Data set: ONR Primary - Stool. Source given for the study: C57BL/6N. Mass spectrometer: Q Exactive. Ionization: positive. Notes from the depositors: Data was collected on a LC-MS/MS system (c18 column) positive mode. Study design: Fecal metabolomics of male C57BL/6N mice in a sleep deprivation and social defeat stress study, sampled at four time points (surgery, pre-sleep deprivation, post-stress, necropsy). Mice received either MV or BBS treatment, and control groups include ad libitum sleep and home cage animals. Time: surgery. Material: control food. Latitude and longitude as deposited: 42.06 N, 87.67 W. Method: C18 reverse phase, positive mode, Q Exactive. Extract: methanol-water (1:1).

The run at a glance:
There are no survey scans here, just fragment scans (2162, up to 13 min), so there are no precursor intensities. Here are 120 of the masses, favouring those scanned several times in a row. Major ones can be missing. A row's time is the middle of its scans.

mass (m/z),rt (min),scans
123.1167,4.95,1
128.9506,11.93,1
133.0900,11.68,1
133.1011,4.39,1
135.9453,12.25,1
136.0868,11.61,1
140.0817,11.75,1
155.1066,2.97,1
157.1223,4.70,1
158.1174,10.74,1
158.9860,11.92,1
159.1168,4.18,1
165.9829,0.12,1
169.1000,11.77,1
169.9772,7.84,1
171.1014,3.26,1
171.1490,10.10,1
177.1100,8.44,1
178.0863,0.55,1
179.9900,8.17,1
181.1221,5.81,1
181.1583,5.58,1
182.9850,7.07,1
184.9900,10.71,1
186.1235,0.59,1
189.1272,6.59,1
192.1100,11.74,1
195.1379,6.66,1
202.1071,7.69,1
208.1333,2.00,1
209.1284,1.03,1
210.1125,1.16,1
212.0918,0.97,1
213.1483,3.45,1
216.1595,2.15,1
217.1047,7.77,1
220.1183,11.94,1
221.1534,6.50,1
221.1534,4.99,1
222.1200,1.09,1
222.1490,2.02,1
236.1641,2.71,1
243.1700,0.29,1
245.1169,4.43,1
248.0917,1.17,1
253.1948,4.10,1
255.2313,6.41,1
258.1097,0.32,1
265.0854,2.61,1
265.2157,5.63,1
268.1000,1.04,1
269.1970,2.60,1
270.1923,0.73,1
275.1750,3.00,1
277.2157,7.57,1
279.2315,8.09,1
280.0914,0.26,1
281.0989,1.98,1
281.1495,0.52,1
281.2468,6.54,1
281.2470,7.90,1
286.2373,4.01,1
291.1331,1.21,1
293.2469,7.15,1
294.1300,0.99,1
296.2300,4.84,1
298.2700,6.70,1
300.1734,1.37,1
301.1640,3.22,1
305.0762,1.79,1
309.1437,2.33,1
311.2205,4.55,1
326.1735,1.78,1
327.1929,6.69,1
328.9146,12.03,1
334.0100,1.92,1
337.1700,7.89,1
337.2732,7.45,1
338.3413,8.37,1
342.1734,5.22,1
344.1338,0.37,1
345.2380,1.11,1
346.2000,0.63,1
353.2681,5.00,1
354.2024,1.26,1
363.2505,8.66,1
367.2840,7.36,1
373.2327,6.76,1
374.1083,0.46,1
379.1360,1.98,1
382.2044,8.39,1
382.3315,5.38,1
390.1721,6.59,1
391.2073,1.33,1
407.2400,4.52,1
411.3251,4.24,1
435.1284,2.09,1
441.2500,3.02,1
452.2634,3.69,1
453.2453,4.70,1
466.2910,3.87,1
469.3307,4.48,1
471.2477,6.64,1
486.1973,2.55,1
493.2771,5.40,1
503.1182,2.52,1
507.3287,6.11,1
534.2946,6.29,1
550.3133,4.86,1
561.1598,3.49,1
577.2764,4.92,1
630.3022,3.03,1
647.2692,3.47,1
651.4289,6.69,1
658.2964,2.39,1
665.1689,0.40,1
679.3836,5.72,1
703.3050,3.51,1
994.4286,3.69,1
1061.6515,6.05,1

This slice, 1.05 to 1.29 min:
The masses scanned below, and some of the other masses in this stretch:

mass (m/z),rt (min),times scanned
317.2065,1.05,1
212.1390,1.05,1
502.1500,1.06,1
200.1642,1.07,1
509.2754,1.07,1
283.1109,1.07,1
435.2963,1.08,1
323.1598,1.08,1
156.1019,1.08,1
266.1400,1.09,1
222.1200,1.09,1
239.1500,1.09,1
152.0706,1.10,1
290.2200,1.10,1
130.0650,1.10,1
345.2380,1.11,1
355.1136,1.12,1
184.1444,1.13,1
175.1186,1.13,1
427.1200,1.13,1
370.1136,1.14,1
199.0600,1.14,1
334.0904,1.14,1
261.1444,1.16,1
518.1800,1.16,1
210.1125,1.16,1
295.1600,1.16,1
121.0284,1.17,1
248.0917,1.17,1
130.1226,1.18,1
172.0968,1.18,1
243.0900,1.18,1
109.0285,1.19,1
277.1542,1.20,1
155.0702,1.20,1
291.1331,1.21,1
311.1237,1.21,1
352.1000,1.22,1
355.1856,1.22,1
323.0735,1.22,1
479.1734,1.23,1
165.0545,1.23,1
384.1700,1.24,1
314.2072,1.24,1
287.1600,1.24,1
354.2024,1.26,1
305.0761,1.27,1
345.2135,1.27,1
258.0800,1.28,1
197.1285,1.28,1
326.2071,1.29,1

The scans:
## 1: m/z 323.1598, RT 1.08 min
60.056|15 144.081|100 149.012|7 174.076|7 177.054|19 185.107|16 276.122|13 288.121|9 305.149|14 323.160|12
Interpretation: C16H23N2O5+; most likely C16H22N2O5 as [M+H]+. No structure assigned.
Peak assignments: 144.081: C10H10N+ | 174.076: C7H12NO4+ | 177.054: C10H9O3+ | 185.107: C12H13N2+ | 276.122: C15H18NO4+ | 305.149: C16H21N2O4+ | 323.160: C16H23N2O5+ (precursor)

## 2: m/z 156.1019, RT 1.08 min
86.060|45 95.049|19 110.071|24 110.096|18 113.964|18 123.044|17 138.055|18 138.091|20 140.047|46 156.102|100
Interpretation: Ion formula probably C8H14NO2+. This ion alone may not settle the call.

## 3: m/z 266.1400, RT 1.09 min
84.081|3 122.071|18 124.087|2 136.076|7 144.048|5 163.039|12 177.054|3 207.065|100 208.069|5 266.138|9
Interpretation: Low-mass fragments fit 136.076 C8H10NO+, 122.071 C6H8N3+.

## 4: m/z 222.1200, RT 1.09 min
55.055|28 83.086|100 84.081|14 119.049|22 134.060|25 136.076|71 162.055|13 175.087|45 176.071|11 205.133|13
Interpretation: Low-mass fragments fit 84.081 C5H10N+, 83.086 C6H11+, 55.055 C4H7+.

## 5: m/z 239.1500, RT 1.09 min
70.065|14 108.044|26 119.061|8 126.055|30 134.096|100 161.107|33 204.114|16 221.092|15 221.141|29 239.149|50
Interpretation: Ion formula C11H19N4O2+; adduct and structure open.
Peak assignments: 70.065: C4H8N+ | 108.044: C6H6NO+ | 119.061: C7H7N2+ | 126.055: C6H8NO2+ | 134.096: C9H12N+ | 161.107: C10H13N2+ | 204.114: C11H14N3O+ | 239.149: C11H19N4O2+ (precursor)

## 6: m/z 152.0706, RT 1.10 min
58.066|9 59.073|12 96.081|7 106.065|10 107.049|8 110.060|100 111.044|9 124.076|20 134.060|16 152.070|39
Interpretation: Ion formula C8H10NO2+; adduct and structure open.
Peak assignments: 96.081: C6H10N+ | 106.065: C7H8N+ | 107.049: C7H7O+ | 110.060: C6H8NO+ | 111.044: C6H7O2+ | 124.076: C7H10NO+ | 134.060: C8H8NO+ | 152.070: C8H10NO2+ (precursor)

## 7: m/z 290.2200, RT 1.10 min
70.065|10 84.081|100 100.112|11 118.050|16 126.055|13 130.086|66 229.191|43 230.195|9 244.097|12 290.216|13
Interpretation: Low-mass fragments fit 100.112 C6H14N+, 84.081 C5H10N+, 70.065 C4H8N+. Often a marker: 84.081 (lysine or pipecolate immonium); isomers are possible.

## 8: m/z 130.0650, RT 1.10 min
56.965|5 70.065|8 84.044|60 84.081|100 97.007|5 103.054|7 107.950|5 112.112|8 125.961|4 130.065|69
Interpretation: Ion formula probably C9H8N+. May be an in-source fragment. Much of the strong signal is not assigned to this ion.

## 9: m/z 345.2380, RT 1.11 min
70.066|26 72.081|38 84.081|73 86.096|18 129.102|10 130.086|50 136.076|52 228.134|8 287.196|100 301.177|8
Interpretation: C17H33N2O5+; most likely C17H32N2O5 as [M+H]+. No structure assigned.
Candidates for C17H32N2O5 [M+H]+, with the chance of each: NCCCCC(NC(=O)CCCCCCCCCC(=O)O)C(=O)O (in silico), p=18% | not listed, p=82%
Peak assignments: 70.066: C4H8N+ | 72.081: C4H10N+ | 84.081: C5H10N+ | 86.096: C5H12N+ | 129.102: C6H13N2O+ | 130.086: C6H12NO2+ | 136.076: C8H10NO+ | 287.196: C14H27N2O4+ | 301.177: C14H25N2O5+

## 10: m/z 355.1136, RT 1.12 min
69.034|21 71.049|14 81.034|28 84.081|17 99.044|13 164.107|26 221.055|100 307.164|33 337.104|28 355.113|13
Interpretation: Ion formula probably C15H19N2O8+.
Peak assignments: 69.034: C4H5O+ | 71.049: C4H7O+ | 81.034: C5H5O+ | 84.081: C5H10N+ | 99.044: C5H7O2+ | 164.107: C10H14NO+ | 221.055: C10H9N2O4+ | 337.104: C15H17N2O7+ | 355.113: C15H19N2O8+ (precursor)

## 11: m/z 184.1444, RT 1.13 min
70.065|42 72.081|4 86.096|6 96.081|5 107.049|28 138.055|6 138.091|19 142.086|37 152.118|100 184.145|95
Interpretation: Precursor loses CH4O to 152.118. Low-mass fragments fit 152.118 C8H14N3+, 138.091 C8H12NO+, 86.096 C5H12N+, 70.065 C4H8N+. Often a marker: 70.065 (proline immonium); isomers are possible.

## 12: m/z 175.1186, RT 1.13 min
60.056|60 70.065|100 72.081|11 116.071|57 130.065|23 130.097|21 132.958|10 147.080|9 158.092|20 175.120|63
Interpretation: Tentative: Arginine (C6H14N4O2, [M+H]+), N=C(N)NCCCC(N)C(=O)O, or a close isomer.
Peak assignments: 70.065: C4H8N+ | 72.081: C4H10N+ | 116.071: C5H10NO2+ | 130.097: C5H12N3O+ | 158.092: C6H12N3O2+ | 175.120: C6H15N4O2+ (precursor)

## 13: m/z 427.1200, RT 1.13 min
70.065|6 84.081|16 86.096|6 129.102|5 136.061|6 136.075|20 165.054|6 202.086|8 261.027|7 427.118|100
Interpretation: Low-mass fragments fit 136.075 C8H10NO+, 129.102 C6H13N2O+, 86.096 C5H12N+, 84.081 C5H10N+, 70.065 C4H8N+. Often a marker: 136.075 (tyrosine immonium), 86.096 (leucine or isoleucine immonium), 84.081 (lysine or pipecolate immonium); isomers are possible. Formula candidates: C15H19N6O9+ 0.11.

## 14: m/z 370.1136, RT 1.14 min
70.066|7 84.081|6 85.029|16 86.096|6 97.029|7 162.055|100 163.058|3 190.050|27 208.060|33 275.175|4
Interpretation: C16H20NO9+; most likely C16H19NO9 as [M+H]+. No structure assigned.
Candidates for C16H19NO9 [M+H]+, with the chance of each: 7-hydroxy-2-oxindole-3-acetic acid beta-glucoside, O=C(O)CC1C(=O)Nc2c(OC3OC(CO)C(O)C(O)C3O)cccc21, p=22% | not listed, p=78%
Peak assignments: 70.066: C4H8N+ | 84.081: C5H10N+ | 85.029: C4H5O2+ | 86.096: C5H12N+ | 97.029: C5H5O2+ | 162.055: C9H8NO2+ | 190.050: C10H8NO3+ | 208.060: C10H10NO4+

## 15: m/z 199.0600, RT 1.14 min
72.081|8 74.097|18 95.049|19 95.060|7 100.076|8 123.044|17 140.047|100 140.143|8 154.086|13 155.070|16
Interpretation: Tentatively Syringic acid, COc1cc(C(=O)O)cc(OC)c1O (C9H10O5, [M+H]+). Likely class: Benzene and substituted derivatives.
Candidates for C9H10O5 [M+H]+, with the chance of each: Syringic acid, COc1cc(C(=O)O)cc(OC)c1O, p=54% | 3-Hydroxy-4,5-dimethoxybenzoic acid, COc1cc(C(=O)O)cc(O)c1OC, p=5% | not listed, p=41%
Peak assignments: 95.049: C6H7O+ | 123.044: C7H7O2+ | 140.047: C7H8O3+• | 155.070: C8H11O3+

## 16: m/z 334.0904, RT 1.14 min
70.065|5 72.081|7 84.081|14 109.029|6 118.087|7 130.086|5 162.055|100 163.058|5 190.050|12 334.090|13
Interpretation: C14H17NNaO7+; most likely C14H17NO7 as [M+Na]+. No structure assigned. This ion alone may not settle the call.
Peak assignments: 70.065: C4H8N+ | 72.081: C4H10N+ | 84.081: C5H10N+ | 109.029: C6H5O2+ | 118.087: C5H12NO2+ | 130.086: C6H12NO2+ | 162.055: C9H8NO2+ | 190.050: C10H8NO3+ | 334.090: C14H17NNaO7+ (precursor)

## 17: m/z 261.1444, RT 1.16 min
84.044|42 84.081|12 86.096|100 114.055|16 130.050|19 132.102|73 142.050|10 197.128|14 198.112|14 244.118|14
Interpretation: Level 3: C11H20N2O5 | [M+H]+ | gamma-Glutamylleucine or isomer | CC(C)CC(NC(=O)CCC(N)C(=O)O)C(=O)O.
Peak assignments: 84.044: C4H6NO+ | 86.096: C5H12N+ | 130.050: C5H8NO3+ | 132.102: C6H14NO2+ | 142.050: C6H8NO3+ | 198.112: C10H16NO3+ | 244.118: C11H18NO5+

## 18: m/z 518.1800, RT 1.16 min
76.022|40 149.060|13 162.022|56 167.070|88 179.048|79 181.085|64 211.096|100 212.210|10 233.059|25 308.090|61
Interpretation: C21H32N3O10S+; most likely C21H31N3O10S as [M+H]+. No structure assigned.
Candidates for C21H31N3O10S [M+H]+, with the chance of each: COc1cc(C(CCO)SCC(NC(=O)CCC(N)C(=O)O)C(=O)NCC(=O)O)cc(OC)c1O (in silico), p=22% | not listed, p=78%
Peak assignments: 76.022: C2H6NS+ | 149.060: C9H9O2+ | 162.022: C5H8NO3S+ | 167.070: C9H11O3+ | 179.048: C5H11N2O3S+ | 181.085: C10H13O3+ | 211.096: C11H15O4+ | 308.090: C10H18N3O6S+

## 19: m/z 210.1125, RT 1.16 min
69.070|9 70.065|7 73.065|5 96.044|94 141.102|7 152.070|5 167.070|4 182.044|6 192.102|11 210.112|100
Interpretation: Ion formula probably C11H16NO3+.
Candidates for C11H15NO3 [M+H]+, with the chance of each: 6-(4-oxo-1-pyridinyl)hexanoic acid, O=C(O)CCCCCn1ccc(=O)cc1, p=11% | 6-pyridin-3-yloxyhexanoic acid, O=C(O)CCCCCOc1cccnc1, p=5% | not listed, p=84%
Peak assignments: 69.070: C5H9+ | 70.065: C4H8N+ | 73.065: C4H9O+ | 96.044: C5H6NO+ | 152.070: C8H10NO2+ | 167.070: C9H11O3+ | 192.102: C11H14NO2+ | 210.112: C11H16NO3+ (precursor)

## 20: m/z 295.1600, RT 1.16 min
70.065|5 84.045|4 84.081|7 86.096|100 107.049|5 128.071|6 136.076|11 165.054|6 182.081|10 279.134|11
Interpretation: Low-mass fragments fit 136.076 C8H10NO+, 128.071 C6H10NO2+, 86.096 C5H12N+, 84.081 C5H10N+. Often a marker: 86.096 (leucine or isoleucine immonium); isomers are possible.

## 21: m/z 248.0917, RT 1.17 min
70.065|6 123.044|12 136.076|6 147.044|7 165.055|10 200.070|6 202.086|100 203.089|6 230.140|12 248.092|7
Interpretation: C13H14NO4+; most likely C13H13NO4 as [M+H]+. No structure assigned.
Candidates for C13H13NO4 [M+H]+, with the chance of each: 2-(but-2-ynoylamino)-3-(4-hydroxyphenyl)propanoic acid, CC#CC(=O)NC(Cc1ccc(O)cc1)C(=O)O, p=23% | not listed, p=77%
Peak assignments: 70.065: C4H8N+ | 123.044: C7H7O2+ | 136.076: C8H10NO+ | 147.044: C9H7O2+ | 165.055: C9H9O3+ | 200.070: C12H10NO2+ | 202.086: C12H12NO2+ | 248.092: C13H14NO4+ (precursor)

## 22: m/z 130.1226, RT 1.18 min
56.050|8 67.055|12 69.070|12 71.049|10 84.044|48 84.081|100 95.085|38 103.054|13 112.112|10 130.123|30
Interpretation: Ion formula C7H16NO+; adduct and structure open.
Peak assignments: 56.050: C3H6N+ | 67.055: C5H7+ | 69.070: C5H9+ | 71.049: C4H7O+ | 84.081: C5H10N+ | 95.085: C7H11+ | 112.112: C7H14N+ | 130.123: C7H16NO+ (precursor)

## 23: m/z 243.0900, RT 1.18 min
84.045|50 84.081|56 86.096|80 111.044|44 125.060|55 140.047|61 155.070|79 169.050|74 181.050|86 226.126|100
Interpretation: Low-mass fragments fit 125.060 C7H9O2+, 111.044 C6H7O2+, 86.096 C5H12N+, 84.081 C5H10N+, 84.045 C4H6NO+. Often a marker: 86.096 (leucine or isoleucine immonium), 84.081 (lysine or pipecolate immonium), 84.045 (glutamate or glutamine fragment); isomers are possible.

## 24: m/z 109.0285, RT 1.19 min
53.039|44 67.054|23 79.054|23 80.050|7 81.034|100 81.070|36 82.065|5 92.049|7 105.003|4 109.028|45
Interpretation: Tentatively 5-Hydroxymethyl-2-furancarboxaldehyde, O=Cc1ccc(CO)o1 or a related isomer (C6H6O3, [M+H-H2O]+).
Candidates, with the chance of each: 5-Hydroxymethyl-2-furancarboxaldehyde, O=Cc1ccc(CO)o1 as [M+H-H2O]+, p=26% | 1,4-benzoquinone, O=C1C=CC(=O)C=C1 as [M+H]+, p=4% | not listed, p=70%
Peak assignments: 53.039: C4H5+ | 81.034: C5H5O+ | 109.028: C6H5O2+ (precursor)

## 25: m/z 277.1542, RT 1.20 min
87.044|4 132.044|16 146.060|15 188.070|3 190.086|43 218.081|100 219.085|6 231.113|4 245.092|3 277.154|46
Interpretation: C15H21N2O3+; most likely C15H21N2O3 as [M]+. No structure assigned.
Candidates for C15H21N2O3 [M]+, with the chance of each: C[N+](C)(C)CCOC(=O)CC1C(=O)Nc2ccccc21 (in silico), p=13% | not listed, p=87%
Peak assignments: 132.044: C8H6NO+ | 146.060: C9H8NO+ | 190.086: C11H12NO2+ | 218.081: C12H12NO3+ | 277.154: C15H21N2O3+ (precursor)

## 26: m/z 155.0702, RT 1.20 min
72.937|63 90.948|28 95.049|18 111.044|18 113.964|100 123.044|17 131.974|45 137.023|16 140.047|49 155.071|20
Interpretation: Ion formula C8H11O3+; adduct and structure open. May be an in-source fragment. Much of the strong signal is not assigned to this ion.

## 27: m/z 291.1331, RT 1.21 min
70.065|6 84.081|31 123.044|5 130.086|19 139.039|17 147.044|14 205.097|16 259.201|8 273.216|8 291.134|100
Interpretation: Ion formula probably C15H19N2O4+. A better scan would help confirm this.
Peak assignments: 70.065: C4H8N+ | 84.081: C5H10N+ | 123.044: C7H7O2+ | 130.086: C6H12NO2+ | 139.039: C7H7O3+ | 147.044: C9H7O2+ | 205.097: C11H13N2O2+ | 291.134: C15H19N2O4+ (precursor)

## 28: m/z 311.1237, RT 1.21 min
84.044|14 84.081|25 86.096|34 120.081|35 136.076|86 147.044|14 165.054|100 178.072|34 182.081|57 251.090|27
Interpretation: Tentative: Glutamyltyrosine (C14H18N2O6, [M+H]+), NC(CCC(O)=NC(Cc1ccc(O)cc1)C(=O)O)C(=O)O, or a close isomer.
Peak assignments: 84.044: C4H6NO+ | 136.076: C8H10NO+ | 147.044: C9H7O2+ | 165.054: C9H9O3+ | 182.081: C9H12NO3+

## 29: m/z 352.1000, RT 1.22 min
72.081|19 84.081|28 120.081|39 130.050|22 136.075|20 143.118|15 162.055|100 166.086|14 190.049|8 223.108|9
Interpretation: Low-mass fragments fit 143.118 C7H15N2O+, 130.050 C5H8NO3+, 120.081 C8H10N+, 84.081 C5H10N+, 72.081 C4H10N+. Often a marker: 120.081 (phenylalanine immonium), 84.081 (lysine or pipecolate immonium); isomers are possible.

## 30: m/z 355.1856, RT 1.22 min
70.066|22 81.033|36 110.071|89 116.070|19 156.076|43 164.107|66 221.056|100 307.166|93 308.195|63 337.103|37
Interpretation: Ion formula probably C17H27N2O6+. This ion alone may not settle the call.

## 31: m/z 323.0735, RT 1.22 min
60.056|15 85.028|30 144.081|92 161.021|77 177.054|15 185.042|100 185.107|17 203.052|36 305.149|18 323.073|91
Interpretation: Precursor loses C6H10O5 to 161.021. Low-mass fragments fit 144.081 C10H10N+, 85.028 C4H5O2+.

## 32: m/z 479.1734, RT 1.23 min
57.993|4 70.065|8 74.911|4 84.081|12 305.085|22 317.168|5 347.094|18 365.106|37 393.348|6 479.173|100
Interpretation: Low-mass fragments fit 84.081 C5H10N+, 70.065 C4H8N+. Often a marker: 84.081 (lysine or pipecolate immonium), 70.065 (proline immonium); isomers are possible.

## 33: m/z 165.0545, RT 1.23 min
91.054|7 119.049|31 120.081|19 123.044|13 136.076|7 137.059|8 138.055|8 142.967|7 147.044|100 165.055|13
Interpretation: Level 4: C9H9O3+.
Peak assignments: 91.054: C7H7+ | 119.049: C8H7O+ | 123.044: C7H7O2+ | 137.059: C8H9O2+ | 147.044: C9H7O2+ | 165.055: C9H9O3+ (precursor)

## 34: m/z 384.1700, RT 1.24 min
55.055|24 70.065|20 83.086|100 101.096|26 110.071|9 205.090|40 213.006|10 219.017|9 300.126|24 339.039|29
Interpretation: C15H30NO8S+; most likely C15H29NO8S as [M+H]+. No structure assigned.
Candidates for C15H29NO8S [M+H]+, with the chance of each: NC(CSCCCCCCOC1OC(CO)C(O)C(O)C1O)C(=O)O (in silico), p=18% | not listed, p=82%
Peak assignments: 55.055: C4H7+ | 70.065: C4H8N+ | 83.086: C6H11+ | 101.096: C6H13O+ | 205.090: C9H17O3S+ | 213.006: C5H9O7S+ | 219.017: C4H11O8S+ | 300.126: C14H22NO4S+

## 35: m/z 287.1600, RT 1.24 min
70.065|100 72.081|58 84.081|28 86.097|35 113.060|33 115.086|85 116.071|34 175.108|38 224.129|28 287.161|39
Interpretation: C13H23N2O5+; most likely C13H22N2O5 as [M+H]+. No structure assigned.
Candidates for C13H22N2O5 [M+H]+, with the chance of each: CC(=O)NC(CCCNC(=O)C=C(C)CCO)C(=O)O (in silico), p=10% | not listed, p=90%
Peak assignments: 70.065: C4H8N+ | 72.081: C4H10N+ | 84.081: C5H10N+ | 86.097: C5H12N+ | 113.060: C6H9O2+ | 115.086: C5H11N2O+ | 116.071: C5H10NO2+ | 175.108: C7H15N2O3+ | 224.129: C12H18NO3+ | 287.161: C13H23N2O5+ (precursor)

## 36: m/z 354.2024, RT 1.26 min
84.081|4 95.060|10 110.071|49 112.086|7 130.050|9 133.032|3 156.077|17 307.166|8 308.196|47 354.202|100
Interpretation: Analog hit: a known compound | CCCCCCCCC(=O)NC(Cc1c[nH]cn1)C(=O)O | [M+H]+ | delta +58.0055 | +C2H2O2. So [M+H]+ of C17H27N3O5. Treat the relationship as a lead only.
Peak assignments: 84.081: C5H10N+ | 95.060: C5H7N2+ | 110.071: C5H8N3+ | 112.086: C5H10N3+ | 156.077: C6H10N3O2+ | 308.196: C16H26N3O3+ | 354.202: C17H28N3O5+ (precursor)

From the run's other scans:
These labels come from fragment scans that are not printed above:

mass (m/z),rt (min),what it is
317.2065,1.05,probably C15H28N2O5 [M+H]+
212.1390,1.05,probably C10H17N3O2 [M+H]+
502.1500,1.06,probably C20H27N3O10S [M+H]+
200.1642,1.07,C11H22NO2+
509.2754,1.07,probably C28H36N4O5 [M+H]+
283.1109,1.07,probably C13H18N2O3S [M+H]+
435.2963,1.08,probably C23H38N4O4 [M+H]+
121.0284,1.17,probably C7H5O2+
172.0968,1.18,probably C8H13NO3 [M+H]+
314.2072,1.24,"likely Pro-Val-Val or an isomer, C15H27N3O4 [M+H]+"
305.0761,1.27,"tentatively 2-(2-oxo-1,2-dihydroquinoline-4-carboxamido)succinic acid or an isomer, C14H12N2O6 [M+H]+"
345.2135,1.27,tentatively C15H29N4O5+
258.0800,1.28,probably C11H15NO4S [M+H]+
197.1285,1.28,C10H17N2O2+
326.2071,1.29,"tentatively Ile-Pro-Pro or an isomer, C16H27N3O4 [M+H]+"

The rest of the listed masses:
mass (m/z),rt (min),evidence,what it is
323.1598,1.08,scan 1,probably C16H22N2O5 [M+H]+
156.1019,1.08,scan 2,tentatively C8H14NO2+
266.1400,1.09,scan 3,unknown
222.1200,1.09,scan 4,unknown
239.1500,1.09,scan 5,C11H19N4O2+
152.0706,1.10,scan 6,C8H10NO2+
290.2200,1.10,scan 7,unknown
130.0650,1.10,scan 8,tentatively C9H8N+ (the spectrum may be mixed)
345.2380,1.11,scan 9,probably C17H32N2O5 [M+H]+
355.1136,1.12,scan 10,tentatively C15H19N2O8+
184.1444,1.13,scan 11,unknown
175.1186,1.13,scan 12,"tentatively Arginine or an isomer, C6H14N4O2 [M+H]+"
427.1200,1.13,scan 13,unknown
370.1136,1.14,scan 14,probably C16H19NO9 [M+H]+
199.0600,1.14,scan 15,"tentatively Syringic acid, C9H10O5 [M+H]+"
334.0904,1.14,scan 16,probably C14H17NO7 [M+Na]+
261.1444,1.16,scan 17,"tentatively gamma-Glutamylleucine or an isomer, C11H20N2O5 [M+H]+"
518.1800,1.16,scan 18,probably C21H31N3O10S [M+H]+
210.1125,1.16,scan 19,tentatively C11H16NO3+
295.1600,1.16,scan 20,unknown
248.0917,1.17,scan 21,probably C13H13NO4 [M+H]+
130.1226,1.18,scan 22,C7H16NO+
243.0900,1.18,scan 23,unknown
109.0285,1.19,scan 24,"tentatively 5-Hydroxymethyl-2-furancarboxaldehyde or an isomer, C6H6O3 [M+H-H2O]+"
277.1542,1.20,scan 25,probably C15H21N2O3 [M]+
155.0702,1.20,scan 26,probably C8H11O3+ (the spectrum may be mixed)
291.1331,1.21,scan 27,tentatively C15H19N2O4+
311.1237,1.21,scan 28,"tentatively Glutamyltyrosine or an isomer, C14H18N2O6 [M+H]+"
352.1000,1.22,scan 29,unknown
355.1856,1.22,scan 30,tentatively C17H27N2O6+
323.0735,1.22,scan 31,unknown
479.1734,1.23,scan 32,unknown
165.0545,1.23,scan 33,C9H9O3+
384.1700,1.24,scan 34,probably C15H29NO8S [M+H]+
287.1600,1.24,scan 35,probably C13H22N2O5 [M+H]+
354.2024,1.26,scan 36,probably C17H27N3O5 [M+H]+